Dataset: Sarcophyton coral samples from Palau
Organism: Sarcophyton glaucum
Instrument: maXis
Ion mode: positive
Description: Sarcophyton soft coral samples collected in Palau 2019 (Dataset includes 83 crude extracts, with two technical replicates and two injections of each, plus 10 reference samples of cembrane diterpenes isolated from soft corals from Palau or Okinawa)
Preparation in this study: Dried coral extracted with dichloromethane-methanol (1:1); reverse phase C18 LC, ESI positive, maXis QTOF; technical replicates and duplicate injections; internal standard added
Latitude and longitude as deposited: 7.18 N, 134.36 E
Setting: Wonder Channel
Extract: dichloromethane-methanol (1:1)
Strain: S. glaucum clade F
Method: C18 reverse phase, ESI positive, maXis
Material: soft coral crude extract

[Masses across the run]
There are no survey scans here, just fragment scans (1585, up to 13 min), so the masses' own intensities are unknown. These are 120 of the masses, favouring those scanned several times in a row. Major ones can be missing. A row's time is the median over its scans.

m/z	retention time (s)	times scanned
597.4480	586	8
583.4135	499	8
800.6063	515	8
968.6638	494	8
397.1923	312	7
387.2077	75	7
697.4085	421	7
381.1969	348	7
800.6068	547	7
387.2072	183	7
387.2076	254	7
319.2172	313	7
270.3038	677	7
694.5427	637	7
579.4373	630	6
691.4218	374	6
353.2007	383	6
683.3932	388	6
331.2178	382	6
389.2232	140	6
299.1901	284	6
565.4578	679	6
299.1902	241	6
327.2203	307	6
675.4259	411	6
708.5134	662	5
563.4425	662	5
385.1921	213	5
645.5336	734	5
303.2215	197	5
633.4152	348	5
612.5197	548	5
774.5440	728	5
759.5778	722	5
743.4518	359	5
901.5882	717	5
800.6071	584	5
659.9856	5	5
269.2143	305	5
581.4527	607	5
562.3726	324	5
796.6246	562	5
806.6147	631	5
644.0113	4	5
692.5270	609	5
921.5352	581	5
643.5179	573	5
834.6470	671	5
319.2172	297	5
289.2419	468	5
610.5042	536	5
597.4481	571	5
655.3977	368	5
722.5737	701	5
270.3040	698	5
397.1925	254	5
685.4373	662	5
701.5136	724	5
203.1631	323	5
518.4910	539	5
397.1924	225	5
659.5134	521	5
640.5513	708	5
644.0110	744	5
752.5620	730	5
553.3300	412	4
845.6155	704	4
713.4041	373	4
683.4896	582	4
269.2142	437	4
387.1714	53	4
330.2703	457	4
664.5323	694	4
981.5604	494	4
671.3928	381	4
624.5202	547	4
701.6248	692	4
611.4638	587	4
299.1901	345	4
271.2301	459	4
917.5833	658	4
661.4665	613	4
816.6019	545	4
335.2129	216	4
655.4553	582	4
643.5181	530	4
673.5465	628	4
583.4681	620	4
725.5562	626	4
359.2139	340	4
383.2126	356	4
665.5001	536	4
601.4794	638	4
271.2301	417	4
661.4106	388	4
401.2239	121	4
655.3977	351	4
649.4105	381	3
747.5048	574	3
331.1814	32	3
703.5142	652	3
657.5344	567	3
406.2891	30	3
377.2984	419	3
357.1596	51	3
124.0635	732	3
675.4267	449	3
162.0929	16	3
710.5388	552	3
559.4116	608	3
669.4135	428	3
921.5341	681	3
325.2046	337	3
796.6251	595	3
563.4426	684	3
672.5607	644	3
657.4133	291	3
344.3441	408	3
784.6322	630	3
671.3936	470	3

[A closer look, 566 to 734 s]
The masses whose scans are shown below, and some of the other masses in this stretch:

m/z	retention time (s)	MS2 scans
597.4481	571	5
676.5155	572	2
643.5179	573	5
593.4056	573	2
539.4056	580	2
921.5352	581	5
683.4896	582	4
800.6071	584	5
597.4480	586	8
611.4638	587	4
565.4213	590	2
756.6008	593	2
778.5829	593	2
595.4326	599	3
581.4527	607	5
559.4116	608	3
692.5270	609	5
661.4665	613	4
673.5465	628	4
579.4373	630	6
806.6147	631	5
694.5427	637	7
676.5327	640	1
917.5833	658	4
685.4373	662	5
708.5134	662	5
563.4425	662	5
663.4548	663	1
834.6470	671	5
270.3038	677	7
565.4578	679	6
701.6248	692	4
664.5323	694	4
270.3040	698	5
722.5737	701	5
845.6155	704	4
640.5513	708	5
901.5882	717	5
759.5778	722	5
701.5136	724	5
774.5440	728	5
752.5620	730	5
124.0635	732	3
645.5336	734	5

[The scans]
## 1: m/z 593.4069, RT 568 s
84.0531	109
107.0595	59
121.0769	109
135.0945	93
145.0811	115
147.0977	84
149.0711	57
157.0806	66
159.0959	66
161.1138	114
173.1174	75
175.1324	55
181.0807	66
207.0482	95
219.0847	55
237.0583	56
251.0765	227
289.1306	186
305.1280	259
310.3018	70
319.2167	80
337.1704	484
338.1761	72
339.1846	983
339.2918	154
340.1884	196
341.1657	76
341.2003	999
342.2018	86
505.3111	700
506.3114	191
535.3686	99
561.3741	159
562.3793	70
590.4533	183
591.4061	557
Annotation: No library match. No formula scored well. Small ions: 173.1174 C9H17O3+.

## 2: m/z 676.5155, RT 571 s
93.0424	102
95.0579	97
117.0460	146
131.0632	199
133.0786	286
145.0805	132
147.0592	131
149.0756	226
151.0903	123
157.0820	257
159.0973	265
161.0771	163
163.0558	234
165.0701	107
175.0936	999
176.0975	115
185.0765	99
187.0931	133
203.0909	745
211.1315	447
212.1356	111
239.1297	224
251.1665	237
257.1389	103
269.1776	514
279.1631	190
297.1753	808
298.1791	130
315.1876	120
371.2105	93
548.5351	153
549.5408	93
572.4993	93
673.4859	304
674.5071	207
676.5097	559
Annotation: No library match. No formula scored well.

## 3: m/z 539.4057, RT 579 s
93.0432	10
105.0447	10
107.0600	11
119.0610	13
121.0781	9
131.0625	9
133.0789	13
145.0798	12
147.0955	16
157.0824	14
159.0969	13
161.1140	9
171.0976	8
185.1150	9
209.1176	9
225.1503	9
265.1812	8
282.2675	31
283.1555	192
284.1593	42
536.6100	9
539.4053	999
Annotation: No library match. No formula scored well. Small ions: 107.0600 C6H7N2+, 105.0447 C6H5N2+.

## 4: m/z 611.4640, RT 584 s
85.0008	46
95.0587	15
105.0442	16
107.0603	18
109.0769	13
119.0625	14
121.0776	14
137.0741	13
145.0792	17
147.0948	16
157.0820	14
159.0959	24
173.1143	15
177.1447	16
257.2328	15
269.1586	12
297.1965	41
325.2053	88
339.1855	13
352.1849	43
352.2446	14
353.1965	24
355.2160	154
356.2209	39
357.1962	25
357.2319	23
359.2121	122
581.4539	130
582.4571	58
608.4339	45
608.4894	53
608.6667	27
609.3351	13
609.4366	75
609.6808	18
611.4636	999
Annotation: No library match. No formula scored well. Small ions: 107.0603 C6H7N2+, 105.0442 C6H5N2+.

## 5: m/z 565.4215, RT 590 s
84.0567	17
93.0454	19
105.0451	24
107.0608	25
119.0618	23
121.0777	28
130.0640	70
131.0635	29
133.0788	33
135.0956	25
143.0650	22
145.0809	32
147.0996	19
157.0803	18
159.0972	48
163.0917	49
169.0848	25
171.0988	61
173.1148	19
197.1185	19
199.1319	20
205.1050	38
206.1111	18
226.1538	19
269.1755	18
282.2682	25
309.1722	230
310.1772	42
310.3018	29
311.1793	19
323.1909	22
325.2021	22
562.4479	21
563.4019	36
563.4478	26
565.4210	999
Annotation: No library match. No formula scored well. Small ions: 107.0608 C6H7N2+, 105.0451 C6H5N2+.

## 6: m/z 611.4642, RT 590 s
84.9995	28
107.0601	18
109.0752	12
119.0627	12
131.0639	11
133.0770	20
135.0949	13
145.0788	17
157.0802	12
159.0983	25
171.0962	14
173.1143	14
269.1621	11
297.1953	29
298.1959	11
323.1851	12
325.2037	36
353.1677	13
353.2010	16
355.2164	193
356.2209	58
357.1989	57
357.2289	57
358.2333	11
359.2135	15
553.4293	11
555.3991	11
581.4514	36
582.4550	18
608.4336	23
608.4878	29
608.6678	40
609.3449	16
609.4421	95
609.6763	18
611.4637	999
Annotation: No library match. No formula scored well. Neutral losses: CH2O to 581.4514. Small ions: 107.0601 C6H7N2+.

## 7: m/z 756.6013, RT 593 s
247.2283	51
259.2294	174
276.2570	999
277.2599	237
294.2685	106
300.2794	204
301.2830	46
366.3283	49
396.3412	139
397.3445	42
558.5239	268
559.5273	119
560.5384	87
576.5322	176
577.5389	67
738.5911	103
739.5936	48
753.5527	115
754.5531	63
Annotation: Tentative composition C43H82NO9+. This scan alone may not settle the call. Some main peaks are unassigned, so the spectrum may be mixed.

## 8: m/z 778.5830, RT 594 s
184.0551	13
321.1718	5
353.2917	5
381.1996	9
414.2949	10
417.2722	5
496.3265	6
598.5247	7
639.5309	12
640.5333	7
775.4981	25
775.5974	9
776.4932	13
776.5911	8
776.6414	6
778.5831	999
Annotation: Tentative composition C43H81NNaO9+. Another ion of the same compound would help confirm this.

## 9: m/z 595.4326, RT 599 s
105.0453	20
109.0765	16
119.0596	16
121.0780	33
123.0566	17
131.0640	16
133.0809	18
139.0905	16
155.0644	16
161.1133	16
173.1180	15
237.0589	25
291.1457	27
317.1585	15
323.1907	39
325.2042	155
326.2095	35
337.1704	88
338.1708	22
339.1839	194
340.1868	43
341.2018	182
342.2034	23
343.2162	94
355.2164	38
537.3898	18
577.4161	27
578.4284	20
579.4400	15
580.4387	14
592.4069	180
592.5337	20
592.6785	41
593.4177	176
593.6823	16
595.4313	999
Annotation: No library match. No formula scored well. Small ions: 109.0765 C6H9N2+, 105.0453 C6H5N2+.

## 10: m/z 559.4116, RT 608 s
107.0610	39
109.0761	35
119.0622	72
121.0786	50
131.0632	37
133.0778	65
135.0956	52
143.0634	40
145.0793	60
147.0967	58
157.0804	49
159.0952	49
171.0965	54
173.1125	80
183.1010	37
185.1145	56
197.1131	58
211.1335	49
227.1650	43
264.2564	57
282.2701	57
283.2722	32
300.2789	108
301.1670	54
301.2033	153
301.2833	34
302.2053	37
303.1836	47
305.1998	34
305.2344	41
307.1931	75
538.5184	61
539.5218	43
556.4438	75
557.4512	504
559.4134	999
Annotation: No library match. No formula scored well. Small ions: 109.0761 C6H9N2+.

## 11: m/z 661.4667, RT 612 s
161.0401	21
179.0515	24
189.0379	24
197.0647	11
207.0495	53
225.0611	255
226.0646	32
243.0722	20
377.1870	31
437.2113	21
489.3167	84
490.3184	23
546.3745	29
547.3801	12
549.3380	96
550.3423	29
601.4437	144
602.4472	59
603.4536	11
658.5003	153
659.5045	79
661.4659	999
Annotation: Tentative composition C37H66NaO8+. (p = 0.59).
Peak assignments:
  m/z 189.0379 C5H10NaO6+
  m/z 197.0647 C6H13O7+
  m/z 207.0495 C7H11O7+
  m/z 225.0611 C7H13O8+
  m/z 549.3380 C29H50NaO8+ loss of C8H16
  m/z 601.4437 C35H62NaO6+ loss of C2H4O2
  m/z 661.4659 precursor

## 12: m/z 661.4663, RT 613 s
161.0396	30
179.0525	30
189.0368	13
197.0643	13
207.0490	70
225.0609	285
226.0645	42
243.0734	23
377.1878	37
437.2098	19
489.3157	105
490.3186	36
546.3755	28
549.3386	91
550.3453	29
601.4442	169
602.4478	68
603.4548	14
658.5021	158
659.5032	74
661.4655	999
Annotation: Tentative composition C37H66NaO8+. (p = 0.59).
Peak assignments:
  m/z 189.0368 C5H10NaO6+
  m/z 207.0490 C7H11O7+
  m/z 225.0609 C7H13O8+
  m/z 549.3386 C29H50NaO8+ loss of C8H16
  m/z 601.4442 C35H62NaO6+ loss of C2H4O2
  m/z 661.4655 precursor

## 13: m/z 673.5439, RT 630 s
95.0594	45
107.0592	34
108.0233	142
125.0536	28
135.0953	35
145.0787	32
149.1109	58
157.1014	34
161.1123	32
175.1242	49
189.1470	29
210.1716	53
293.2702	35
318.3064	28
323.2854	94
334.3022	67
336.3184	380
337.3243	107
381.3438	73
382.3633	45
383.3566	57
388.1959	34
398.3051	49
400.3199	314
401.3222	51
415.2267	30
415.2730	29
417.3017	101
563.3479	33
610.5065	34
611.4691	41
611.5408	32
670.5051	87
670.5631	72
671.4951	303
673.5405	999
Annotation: Tentative composition C42H73O6+. This scan alone may not settle the call.

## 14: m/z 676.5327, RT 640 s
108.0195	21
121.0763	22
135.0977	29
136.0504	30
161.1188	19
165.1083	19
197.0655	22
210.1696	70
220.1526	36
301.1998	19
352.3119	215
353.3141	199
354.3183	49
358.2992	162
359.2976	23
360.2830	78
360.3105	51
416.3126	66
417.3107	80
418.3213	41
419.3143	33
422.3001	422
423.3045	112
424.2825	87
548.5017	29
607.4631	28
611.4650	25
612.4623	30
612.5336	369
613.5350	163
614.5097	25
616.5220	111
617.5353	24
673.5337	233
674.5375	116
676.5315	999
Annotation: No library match. No formula scored well. Small ions: 121.0763 C7H9N2+, 108.0195 C4H2N3O+.

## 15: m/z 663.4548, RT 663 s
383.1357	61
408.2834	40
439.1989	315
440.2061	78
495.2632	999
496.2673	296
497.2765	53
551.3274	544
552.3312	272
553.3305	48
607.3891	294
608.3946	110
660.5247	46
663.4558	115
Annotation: [M+H]+, C42H63O4P, c1(C(C)(C)C)ccc(OP(=O)(Oc2ccc(C(C)(C)C)cc2C(C)(C)C)Oc2ccc(C(C)(C)C)cc2C(C)(C)C)c(C(C)(C)C)c1, Tris(2,4-di-tert-butylphenyl)phosphate [level 2] Stereochemistry is not determined. Class: Organic acids and derivatives > Organic phosphoric acids and derivatives.
Peak assignments:
  m/z 551.3274 C34H48O4P+ loss of C8H16
  m/z 607.3891 C38H56O4P+ loss of C4H8
  m/z 663.4558 precursor

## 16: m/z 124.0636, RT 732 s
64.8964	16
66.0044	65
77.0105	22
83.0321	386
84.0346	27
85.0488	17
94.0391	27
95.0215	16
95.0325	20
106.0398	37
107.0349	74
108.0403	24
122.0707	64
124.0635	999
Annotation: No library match. No formula scored well.

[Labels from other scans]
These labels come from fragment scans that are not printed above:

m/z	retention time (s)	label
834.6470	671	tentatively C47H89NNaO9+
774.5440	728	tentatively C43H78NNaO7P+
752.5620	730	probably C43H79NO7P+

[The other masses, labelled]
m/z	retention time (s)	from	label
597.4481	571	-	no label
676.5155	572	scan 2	no label
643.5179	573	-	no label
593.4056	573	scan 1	no label
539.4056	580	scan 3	no label
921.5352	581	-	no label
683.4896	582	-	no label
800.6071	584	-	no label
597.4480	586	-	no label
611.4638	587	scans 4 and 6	no label
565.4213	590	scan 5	no label
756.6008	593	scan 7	tentatively C43H82NO9+ (the spectrum may be mixed)
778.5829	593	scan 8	tentatively C43H81NNaO9+
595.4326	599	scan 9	no label
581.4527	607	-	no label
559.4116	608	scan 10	no label
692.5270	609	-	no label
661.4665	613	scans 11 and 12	tentatively C37H66NaO8+
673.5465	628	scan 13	tentatively C42H73O6+
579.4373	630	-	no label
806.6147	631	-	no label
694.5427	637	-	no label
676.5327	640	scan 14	no label
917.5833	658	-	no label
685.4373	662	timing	probably [M+Na]+ of the molecule that gives 663.4548 (putatively Tris(2,4-di-tert-butylphenyl)phosphate), usually a lab contaminant
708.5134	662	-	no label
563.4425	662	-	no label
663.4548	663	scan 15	putatively Tris(2,4-di-tert-butylphenyl)phosphate, C42H63O4P [M+H]+, usually a lab contaminant
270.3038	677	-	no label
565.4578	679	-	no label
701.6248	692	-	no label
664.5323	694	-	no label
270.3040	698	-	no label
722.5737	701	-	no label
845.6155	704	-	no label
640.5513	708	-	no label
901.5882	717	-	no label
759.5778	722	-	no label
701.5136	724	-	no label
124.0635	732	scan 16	no label
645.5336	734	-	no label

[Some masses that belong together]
- At 663 s, 2 masses probably come from one molecule, putatively Tris(2,4-di-tert-butylphenyl)phosphate (C42H63O4P), usually a lab contaminant: 663.4548 [M+H]+ and 685.4373 [M+Na]+.